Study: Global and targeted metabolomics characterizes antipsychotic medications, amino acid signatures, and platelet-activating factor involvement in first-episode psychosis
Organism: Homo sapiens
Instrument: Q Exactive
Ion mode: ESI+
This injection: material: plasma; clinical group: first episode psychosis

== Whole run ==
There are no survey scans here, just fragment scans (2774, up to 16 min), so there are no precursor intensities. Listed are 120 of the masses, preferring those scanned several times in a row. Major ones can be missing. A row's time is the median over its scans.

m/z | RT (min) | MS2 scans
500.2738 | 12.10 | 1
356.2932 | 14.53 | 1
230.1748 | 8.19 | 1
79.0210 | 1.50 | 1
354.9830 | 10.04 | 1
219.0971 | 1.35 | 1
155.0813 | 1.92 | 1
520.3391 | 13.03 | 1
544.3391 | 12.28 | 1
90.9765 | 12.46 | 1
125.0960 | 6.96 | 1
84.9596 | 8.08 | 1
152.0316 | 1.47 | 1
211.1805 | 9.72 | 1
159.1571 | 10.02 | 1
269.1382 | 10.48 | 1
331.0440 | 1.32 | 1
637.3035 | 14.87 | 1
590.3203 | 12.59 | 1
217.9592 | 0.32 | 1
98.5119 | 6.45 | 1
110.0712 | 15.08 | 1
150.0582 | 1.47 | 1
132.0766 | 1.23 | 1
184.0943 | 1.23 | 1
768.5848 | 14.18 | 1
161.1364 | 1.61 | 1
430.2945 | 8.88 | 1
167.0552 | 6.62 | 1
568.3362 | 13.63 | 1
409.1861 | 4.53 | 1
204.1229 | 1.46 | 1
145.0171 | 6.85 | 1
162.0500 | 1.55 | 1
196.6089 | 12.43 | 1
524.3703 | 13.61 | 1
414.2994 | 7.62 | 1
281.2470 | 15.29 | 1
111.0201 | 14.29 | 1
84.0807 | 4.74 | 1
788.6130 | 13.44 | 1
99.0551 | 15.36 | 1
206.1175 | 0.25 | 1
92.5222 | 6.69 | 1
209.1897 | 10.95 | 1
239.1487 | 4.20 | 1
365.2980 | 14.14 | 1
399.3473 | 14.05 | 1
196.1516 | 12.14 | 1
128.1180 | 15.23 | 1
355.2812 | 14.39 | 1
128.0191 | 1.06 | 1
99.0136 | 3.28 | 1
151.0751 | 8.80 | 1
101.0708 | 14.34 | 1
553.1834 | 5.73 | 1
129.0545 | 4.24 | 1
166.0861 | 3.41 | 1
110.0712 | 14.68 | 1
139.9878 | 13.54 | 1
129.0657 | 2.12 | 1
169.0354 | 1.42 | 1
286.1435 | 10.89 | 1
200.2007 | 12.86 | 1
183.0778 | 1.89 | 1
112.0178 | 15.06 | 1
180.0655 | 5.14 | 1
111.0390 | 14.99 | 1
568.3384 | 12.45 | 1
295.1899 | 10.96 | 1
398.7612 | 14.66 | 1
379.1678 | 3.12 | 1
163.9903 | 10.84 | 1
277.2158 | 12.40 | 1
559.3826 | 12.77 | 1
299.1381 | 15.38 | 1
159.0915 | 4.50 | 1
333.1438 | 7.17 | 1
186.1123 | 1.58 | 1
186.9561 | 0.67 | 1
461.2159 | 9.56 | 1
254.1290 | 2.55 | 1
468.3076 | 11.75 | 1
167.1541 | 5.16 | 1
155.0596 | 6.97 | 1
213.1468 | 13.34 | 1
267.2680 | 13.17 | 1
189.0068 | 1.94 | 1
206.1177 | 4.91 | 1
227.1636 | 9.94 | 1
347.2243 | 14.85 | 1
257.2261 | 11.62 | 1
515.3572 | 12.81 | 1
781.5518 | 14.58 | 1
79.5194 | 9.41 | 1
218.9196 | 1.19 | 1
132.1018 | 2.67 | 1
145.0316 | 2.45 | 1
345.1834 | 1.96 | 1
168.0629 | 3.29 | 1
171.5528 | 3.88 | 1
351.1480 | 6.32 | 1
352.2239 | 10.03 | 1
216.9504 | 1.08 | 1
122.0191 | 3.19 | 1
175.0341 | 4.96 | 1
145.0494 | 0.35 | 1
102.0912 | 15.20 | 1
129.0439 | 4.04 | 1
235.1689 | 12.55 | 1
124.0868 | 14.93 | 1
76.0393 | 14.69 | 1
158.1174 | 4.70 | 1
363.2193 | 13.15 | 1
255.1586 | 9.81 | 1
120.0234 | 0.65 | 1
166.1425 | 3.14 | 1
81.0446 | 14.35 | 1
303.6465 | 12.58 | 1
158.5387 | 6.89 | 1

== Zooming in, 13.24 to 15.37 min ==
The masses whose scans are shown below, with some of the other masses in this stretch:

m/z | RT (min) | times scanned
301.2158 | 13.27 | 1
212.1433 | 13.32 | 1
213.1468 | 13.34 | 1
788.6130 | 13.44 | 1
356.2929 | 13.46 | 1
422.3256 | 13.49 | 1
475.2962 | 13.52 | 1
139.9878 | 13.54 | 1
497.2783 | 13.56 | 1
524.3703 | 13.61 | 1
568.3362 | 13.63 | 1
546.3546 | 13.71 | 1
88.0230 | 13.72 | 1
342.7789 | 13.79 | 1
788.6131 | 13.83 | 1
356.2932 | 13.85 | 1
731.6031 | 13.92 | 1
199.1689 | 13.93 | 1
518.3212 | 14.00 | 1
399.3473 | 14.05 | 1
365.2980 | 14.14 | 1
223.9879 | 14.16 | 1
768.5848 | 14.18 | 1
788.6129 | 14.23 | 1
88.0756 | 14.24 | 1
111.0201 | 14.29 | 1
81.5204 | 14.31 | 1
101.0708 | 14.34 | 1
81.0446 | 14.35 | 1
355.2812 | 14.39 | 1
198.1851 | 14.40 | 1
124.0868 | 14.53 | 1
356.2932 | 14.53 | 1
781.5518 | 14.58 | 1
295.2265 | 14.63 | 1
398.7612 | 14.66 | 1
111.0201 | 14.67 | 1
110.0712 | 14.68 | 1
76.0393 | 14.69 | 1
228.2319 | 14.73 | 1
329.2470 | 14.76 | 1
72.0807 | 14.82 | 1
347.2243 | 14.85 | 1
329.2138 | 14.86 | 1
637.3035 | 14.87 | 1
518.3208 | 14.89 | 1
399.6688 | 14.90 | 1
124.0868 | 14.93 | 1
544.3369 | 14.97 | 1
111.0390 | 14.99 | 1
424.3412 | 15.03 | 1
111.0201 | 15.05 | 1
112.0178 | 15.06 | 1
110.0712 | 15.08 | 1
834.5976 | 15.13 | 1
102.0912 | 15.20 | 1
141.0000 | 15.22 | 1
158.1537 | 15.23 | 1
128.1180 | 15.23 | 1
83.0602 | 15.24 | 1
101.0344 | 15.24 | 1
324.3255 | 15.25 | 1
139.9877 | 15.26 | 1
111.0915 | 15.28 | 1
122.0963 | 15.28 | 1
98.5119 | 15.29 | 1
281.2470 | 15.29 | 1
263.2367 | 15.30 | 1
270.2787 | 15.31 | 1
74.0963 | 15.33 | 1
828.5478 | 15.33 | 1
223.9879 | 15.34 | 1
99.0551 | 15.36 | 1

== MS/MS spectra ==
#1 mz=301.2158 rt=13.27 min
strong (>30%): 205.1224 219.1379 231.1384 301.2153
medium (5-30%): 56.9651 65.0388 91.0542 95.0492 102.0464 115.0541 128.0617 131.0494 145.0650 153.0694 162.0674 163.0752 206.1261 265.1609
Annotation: Ion formula probably C20H29O2+. Estimated probability 0.73.
Peaks:
65.0388 C5H5+
91.0542 C7H7+
95.0492 C6H7O+
115.0541 C9H7+
128.0617 C10H8+•
131.0494 C9H7O+
145.0650 C10H9O+
153.0694 C12H9+
163.0752 C10H11O2+
205.1224 C13H17O2+ (C7H12 lost)
219.1379 C14H19O2+ (C6H10 lost)
231.1384 C15H19O2+ (C5H10 lost)
301.2153 C20H29O2+ (precursor)

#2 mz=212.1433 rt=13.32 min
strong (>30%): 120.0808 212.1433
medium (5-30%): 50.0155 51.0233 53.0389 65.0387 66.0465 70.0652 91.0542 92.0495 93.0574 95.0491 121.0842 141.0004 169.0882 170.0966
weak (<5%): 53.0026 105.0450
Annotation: The ion is C15H18N+. Estimated probability 0.99. Class: Benzene and substituted derivatives.
Peaks:
50.0155 C4H2+•
51.0233 C4H3+
53.0389 C4H5+
65.0387 C5H5+
70.0652 C4H8N+
91.0542 C7H7+
92.0495 C6H6N+
93.0574 C6H7N+•
120.0808 C8H10N+ (C7H8 lost)
170.0966 C12H12N+ (C3H6 lost)
212.1433 C15H18N+ (precursor)

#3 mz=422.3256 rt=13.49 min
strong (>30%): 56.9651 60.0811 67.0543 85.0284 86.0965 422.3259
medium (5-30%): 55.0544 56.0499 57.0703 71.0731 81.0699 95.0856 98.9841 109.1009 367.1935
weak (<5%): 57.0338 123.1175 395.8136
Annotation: The ion is C25H44NO4+. Estimated probability 1.00.
Peaks:
55.0544 C4H7+
56.0499 C3H6N+
57.0338 C3H5O+
57.0703 C4H9+
60.0811 C3H10N+
67.0543 C5H7+
81.0699 C6H9+
85.0284 C4H5O2+
86.0965 C5H12N+
95.0856 C7H11+
109.1009 C8H13+
123.1175 C9H15+
422.3259 C25H44NO4+ (precursor)

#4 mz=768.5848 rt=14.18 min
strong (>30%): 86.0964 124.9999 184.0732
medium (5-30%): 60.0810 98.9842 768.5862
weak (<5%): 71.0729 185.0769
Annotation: The ion is C44H83NO7P+. Estimated probability 0.96.
Peaks:
60.0810 C3H10N+
86.0964 C5H12N+
98.9842 H4O4P+
124.9999 C2H6O4P+
184.0732 C5H15NO4P+
768.5862 C44H83NO7P+ (precursor)

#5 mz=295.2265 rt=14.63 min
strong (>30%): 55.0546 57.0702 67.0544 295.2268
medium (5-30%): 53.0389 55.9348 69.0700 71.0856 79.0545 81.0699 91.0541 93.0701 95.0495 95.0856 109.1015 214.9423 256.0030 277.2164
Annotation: Level 4: C18H31O3+.
Peaks:
53.0389 C4H5+
55.0546 C4H7+
57.0702 C4H9+
67.0544 C5H7+
69.0700 C5H9+
71.0856 C5H11+
79.0545 C6H7+
81.0699 C6H9+
91.0541 C7H7+
93.0701 C7H9+
95.0495 C6H7O+
95.0856 C7H11+
109.1015 C8H13+
277.2164 C18H29O2+ (H2O lost)
295.2268 C18H31O3+ (precursor)

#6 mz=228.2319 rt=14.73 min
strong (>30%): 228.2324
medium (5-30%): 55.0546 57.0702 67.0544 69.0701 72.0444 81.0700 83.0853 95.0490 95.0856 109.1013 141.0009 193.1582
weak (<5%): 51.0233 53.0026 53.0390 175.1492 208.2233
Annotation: Likely formula C14H29NO ([M+H]+, ion C14H30NO+). Estimated probability 0.85.
Peaks:
51.0233 C4H3+
53.0390 C4H5+
55.0546 C4H7+
57.0702 C4H9+
67.0544 C5H7+
69.0701 C5H9+
72.0444 C3H6NO+
81.0700 C6H9+
83.0853 C6H11+
95.0856 C7H11+
109.1013 C8H13+
228.2324 C14H30NO+ (precursor)
Chance of each structure for C14H29NO [M+H]+:
14-aminotetradecan-2-one, CC(=O)CCCCCCCCCCCCN, p=0.06
Tetradecanamide, CCCCCCCCCCCCCC(N)=O, p=0.04
none of these, p=0.90

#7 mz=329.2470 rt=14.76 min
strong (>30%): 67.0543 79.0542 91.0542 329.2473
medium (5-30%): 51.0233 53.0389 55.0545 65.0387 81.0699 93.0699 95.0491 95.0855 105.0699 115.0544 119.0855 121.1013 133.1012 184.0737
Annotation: C22H32O2, [M+H]+: FA 22:6 or an isomer (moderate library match). (fatty acid).
Peaks:
55.0545 C4H7+
67.0543 C5H7+
79.0542 C6H7+
81.0699 C6H9+
91.0542 C7H7+
93.0699 C7H9+
95.0491 C6H7O+
95.0855 C7H11+
105.0699 C8H9+
119.0855 C9H11+
121.1013 C9H13+
133.1012 C10H13+
329.2473 C22H33O2+ (precursor)

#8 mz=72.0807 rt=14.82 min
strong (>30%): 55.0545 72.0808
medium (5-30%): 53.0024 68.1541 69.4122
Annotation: The ion is C4H10N+. This scan alone may not settle the call. Estimated probability 0.98.
Peaks:
55.0545 C4H7+ (NH3 lost)
72.0808 C4H10N+ (precursor)

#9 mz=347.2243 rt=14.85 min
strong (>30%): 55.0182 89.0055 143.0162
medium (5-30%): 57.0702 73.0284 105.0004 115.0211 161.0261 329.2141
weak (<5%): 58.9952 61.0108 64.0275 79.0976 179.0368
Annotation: [M+H]+ of C18H34O4S; a weak lead is 3-(3-dodecoxy-3-oxopropyl)sulfanylpropanoic acid, CCCCCCCCCCCCOC(=O)CCSCCC(=O)O or something close to it. Estimated probability 0.66. Class: Carboxylic acids and derivatives.
Peaks:
55.0182 C3H3O+
57.0702 C4H9+
61.0108 C2H5S+
73.0284 C3H5O2+
89.0055 C3H5OS+
105.0004 C3H5O2S+
115.0211 C5H7OS+
143.0162 C6H7O2S+
161.0261 C6H9O3S+
179.0368 C6H11O4S+
329.2141 C18H33O3S+ (H2O lost)

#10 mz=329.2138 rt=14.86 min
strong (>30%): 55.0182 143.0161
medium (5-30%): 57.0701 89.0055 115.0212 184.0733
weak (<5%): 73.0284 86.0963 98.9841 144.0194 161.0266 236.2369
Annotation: Comes out with scan 9, and the two masses fit one molecule, C18H34O4S, as [M+H]+ there and [M+H-H2O]+ here. That would make the ion C18H33O3S+.
Peaks:
55.0182 C3H3O+
57.0701 C4H9+
73.0284 C3H5O2+
89.0055 C3H5OS+
115.0212 C5H7OS+
143.0161 C6H7O2S+

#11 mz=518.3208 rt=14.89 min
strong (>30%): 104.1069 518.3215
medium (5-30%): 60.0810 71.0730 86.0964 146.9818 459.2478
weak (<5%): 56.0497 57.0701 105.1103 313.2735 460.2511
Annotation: Lipid LPC 16:0 (C24H50NO7P, [M+Na]+), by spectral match. Branching and the place of the chain on the backbone are not determined. (lysophosphatidylcholine).
Peaks:
57.0701 C4H9+
60.0810 C3H10N+
86.0964 C5H12N+
104.1069 C5H14NO+
146.9818 C2H5NaO4P+
313.2735 C19H37O3+
459.2478 C21H41NaO7P+ (C3H9N lost)
518.3215 C24H50NNaO7P+ (precursor)

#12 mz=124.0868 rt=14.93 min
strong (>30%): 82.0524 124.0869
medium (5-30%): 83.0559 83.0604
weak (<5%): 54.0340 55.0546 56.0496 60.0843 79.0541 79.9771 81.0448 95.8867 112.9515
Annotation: The ion is C6H10N3+. Estimated probability 0.99.
Peaks:
54.0340 C3H4N+ (C3H6N2 lost)
55.0546 C4H7+ (C2H3N3 lost)
56.0496 C3H6N+ (C3H4N2 lost)
81.0448 C4H5N2+ (C2H5N lost)
83.0604 C4H7N2+ (C2H3N lost)
124.0869 C6H10N3+ (precursor)

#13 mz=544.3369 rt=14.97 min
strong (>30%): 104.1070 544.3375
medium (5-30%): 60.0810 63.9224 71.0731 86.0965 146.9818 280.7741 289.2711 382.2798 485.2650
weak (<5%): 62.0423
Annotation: Likely formula C26H52NO7P ([M+Na]+, ion C26H52NNaO7P+). Estimated probability 0.96. Class: Glycerophospholipids.
Peaks:
60.0810 C3H10N+
86.0965 C5H12N+
104.1070 C5H14NO+
146.9818 C2H5NaO4P+
485.2650 C23H43NaO7P+ (C3H9N lost)
544.3375 C26H52NNaO7P+ (precursor)

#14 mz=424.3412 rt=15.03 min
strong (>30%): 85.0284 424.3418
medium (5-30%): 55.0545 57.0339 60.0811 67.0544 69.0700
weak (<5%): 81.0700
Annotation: The ion is C25H46NO4+. Estimated probability 1.00. Class: Fatty Acyls.
Peaks:
55.0545 C4H7+
57.0339 C3H5O+
60.0811 C3H10N+
67.0544 C5H7+
69.0700 C5H9+
85.0284 C4H5O2+
424.3418 C25H46NO4+ (precursor)

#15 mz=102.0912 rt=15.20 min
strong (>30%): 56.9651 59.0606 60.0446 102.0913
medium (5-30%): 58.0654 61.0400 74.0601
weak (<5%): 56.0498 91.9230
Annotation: The ion is C5H12NO+.

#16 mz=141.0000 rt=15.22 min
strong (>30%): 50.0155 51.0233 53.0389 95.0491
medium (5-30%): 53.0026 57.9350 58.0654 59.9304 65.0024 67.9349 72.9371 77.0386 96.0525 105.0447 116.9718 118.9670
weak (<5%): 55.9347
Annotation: The ion is C6H5O2S+. Estimated probability 0.99. Class: Benzene and substituted derivatives.
Peaks:
50.0155 C4H2+•
51.0233 C4H3+ (C2H2O2S lost)
53.0026 C3HO+ (C3H4OS lost)
53.0389 C4H5+ (C2O2S lost)
65.0024 C4HO+ (C2H4OS lost)
77.0386 C6H5+ (O2S lost)

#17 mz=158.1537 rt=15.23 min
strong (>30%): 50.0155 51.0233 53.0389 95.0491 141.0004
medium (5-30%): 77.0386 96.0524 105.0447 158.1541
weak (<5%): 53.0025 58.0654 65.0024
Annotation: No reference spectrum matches. No formula scored well.

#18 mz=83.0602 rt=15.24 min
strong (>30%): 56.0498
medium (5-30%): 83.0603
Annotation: [M+H]+ of C4H6N2; best candidate, uncertain: Fomepizole, Cc1cn[nH]c1. Estimated probability 0.66.
Peaks:
56.0498 C3H6N+ (HCN lost)
83.0603 C4H7N2+ (precursor)
Chance of each structure for C4H6N2 [M+H]+:
Fomepizole, Cc1cn[nH]c1, p=0.66
4-methylimidazole, Cc1cnc[nH]1, p=0.09
none of these, p=0.25

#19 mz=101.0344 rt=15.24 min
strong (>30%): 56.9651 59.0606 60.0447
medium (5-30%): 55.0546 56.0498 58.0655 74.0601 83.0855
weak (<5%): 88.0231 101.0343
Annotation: Ion formula probably C3H5N2O2+. Some main peaks are unassigned, so the spectrum may be mixed.

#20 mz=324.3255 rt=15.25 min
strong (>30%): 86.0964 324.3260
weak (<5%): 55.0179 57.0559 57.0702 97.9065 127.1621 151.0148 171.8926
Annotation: The ion is C21H42NO+. Estimated probability 0.99.
Peaks:
55.0179 C3H3O+
57.0702 C4H9+
86.0964 C5H12N+
324.3260 C21H42NO+ (precursor)
Chance of each structure for C21H41NO [M+H]+:
1-piperidin-1-ylhexadecan-1-one, CCCCCCCCCCCCCCCC(=O)N1CCCCC1, p=0.18
none of these, p=0.82

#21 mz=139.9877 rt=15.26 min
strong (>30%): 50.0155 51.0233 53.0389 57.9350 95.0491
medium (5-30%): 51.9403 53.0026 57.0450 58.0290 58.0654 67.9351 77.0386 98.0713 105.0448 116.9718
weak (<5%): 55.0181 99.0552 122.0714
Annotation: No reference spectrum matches. No formula scored well.

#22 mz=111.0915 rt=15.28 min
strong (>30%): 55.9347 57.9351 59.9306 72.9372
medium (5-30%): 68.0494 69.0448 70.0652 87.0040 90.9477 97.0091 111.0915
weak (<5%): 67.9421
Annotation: Reads as inorganic or metal-containing ion. Estimated probability 0.80.

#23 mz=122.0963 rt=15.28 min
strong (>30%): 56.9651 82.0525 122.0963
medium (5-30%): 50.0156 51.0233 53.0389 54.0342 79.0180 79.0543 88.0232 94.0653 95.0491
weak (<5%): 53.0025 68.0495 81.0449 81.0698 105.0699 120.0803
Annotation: Likely formula C8H11N ([M+H]+, ion C8H12N+). Some main peaks are unassigned, so the spectrum may be mixed.

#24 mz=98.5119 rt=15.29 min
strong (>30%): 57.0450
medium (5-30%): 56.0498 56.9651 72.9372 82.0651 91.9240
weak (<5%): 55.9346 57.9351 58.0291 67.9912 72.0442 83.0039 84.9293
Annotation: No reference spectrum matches. No formula scored well.

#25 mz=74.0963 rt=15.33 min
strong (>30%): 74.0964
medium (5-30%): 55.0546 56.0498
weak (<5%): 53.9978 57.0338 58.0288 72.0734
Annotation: Ion formula probably C4H12N+.

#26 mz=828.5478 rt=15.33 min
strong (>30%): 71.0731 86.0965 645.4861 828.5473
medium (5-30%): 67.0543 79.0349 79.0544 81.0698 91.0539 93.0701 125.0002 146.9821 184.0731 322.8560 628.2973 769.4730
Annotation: Likely formula C46H80NO8P ([M+Na]+, ion C46H80NNaO8P+). Estimated probability 0.77. Class: Glycerophospholipids. This scan alone may not settle the call.
Peaks:
67.0543 C5H7+
79.0544 C6H7+
81.0698 C6H9+
86.0965 C5H12N+
91.0539 C7H7+
93.0701 C7H9+
146.9821 C2H5NaO4P+
828.5473 C46H80NNaO8P+ (precursor)

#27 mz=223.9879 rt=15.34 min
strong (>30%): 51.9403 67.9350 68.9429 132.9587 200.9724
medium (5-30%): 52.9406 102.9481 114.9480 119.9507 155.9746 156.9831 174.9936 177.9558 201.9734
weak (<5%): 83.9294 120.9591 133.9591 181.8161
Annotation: Reads as inorganic or metal-containing ion. Estimated probability 0.80.

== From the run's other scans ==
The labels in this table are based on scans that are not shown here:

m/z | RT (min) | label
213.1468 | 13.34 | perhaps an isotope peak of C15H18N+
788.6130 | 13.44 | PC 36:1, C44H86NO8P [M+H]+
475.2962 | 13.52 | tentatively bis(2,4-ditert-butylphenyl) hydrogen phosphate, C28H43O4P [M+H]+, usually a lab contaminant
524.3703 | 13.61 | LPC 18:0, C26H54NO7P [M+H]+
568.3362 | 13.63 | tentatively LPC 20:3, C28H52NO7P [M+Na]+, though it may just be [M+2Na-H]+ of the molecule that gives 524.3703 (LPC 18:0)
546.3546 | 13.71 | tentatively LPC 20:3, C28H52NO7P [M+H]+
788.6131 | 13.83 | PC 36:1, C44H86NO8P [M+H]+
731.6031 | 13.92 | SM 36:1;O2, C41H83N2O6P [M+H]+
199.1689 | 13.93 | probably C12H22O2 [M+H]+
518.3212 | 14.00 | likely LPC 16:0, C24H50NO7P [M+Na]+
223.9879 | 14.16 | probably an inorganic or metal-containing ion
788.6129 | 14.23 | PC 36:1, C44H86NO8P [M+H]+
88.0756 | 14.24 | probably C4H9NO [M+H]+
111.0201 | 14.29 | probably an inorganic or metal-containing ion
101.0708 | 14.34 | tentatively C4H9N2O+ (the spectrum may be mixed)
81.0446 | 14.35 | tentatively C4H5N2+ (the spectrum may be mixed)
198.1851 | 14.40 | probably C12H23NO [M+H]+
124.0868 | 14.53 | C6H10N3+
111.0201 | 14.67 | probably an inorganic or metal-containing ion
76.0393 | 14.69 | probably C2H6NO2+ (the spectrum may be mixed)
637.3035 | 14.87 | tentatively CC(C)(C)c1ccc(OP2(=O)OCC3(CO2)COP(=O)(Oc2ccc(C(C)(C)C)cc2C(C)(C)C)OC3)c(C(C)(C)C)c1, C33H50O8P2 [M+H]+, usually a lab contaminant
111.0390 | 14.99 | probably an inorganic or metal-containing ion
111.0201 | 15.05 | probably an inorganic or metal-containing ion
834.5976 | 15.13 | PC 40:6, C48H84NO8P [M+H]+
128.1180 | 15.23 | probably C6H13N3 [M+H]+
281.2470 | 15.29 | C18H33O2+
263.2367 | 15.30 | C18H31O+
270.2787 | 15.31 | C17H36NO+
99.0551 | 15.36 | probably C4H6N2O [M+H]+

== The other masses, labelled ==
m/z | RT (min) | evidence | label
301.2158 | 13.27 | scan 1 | tentatively C20H29O2+
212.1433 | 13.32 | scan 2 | C15H18N+
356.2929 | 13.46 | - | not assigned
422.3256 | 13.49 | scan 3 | C25H44NO4+
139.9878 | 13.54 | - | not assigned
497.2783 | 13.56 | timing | probably [M+Na]+ of the molecule that gives 475.2962 (C28H43O4P), usually a lab contaminant
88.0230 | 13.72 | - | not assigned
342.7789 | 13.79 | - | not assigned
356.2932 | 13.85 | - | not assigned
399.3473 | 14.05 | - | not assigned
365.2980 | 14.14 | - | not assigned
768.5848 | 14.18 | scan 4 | C44H83NO7P+
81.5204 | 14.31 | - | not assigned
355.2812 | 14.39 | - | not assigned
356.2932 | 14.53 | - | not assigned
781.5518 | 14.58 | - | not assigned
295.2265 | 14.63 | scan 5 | C18H31O3+
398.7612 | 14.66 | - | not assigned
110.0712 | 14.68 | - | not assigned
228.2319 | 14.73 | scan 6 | probably C14H29NO [M+H]+
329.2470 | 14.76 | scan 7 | tentatively FA 22:6 or an isomer, C22H32O2 [M+H]+
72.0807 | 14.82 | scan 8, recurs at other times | probably C4H10N+ (perhaps background, or a peak's tail)
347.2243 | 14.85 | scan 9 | tentatively 3-(3-dodecoxy-3-oxopropyl)sulfanylpropanoic acid or an isomer, C18H34O4S [M+H]+, usually a lab contaminant
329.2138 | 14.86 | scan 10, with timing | probably [M+H-H2O]+ of the molecule that gives 347.2243 (C18H34O4S), usually a lab contaminant
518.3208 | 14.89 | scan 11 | putatively LPC 16:0, C24H50NO7P [M+Na]+
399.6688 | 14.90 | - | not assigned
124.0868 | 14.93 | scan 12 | C6H10N3+
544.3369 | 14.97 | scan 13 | probably C26H52NO7P [M+Na]+
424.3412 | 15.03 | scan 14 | C25H46NO4+
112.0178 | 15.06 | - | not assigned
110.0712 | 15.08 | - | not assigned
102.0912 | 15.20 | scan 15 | probably C5H12NO+
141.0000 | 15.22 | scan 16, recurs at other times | C6H5O2S+ (perhaps background, or a peak's tail)
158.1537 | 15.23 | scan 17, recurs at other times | not assigned (perhaps background, or a peak's tail)
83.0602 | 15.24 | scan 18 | tentatively Fomepizole, C4H6N2 [M+H]+
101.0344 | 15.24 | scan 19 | tentatively C3H5N2O2+ (the spectrum may be mixed)
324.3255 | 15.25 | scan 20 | C21H42NO+
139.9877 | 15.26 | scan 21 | not assigned
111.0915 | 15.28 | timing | probably [M+H-NH3]+ of the molecule that gives 128.1180 (C6H13N3)
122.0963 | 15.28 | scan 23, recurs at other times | probably C8H11N [M+H]+ (the spectrum may be mixed) (perhaps background, or a peak's tail)
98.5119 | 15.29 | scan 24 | not assigned
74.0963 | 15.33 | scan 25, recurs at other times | tentatively C4H12N+ (perhaps background, or a peak's tail)
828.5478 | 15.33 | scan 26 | probably C46H80NO8P [M+Na]+
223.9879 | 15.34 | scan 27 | probably an inorganic or metal-containing ion

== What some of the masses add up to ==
- At 13.52 min, 2 masses probably come from one molecule, tentatively bis(2,4-ditert-butylphenyl) hydrogen phosphate (C28H43O4P), usually a lab contaminant: 475.2962 [M+H]+ and 497.2783 [M+Na]+.
- At 14.85 min, 2 masses probably come from one molecule, tentatively 3-(3-dodecoxy-3-oxopropyl)sulfanylpropanoic acid or an isomer (C18H34O4S), usually a lab contaminant: 347.2243 [M+H]+ and 329.2138 [M+H-H2O]+.
- At 15.23 min, 2 masses probably come from one molecule, C6H13N3: 128.1180 [M+H]+ and 111.0915 [M+H-NH3]+.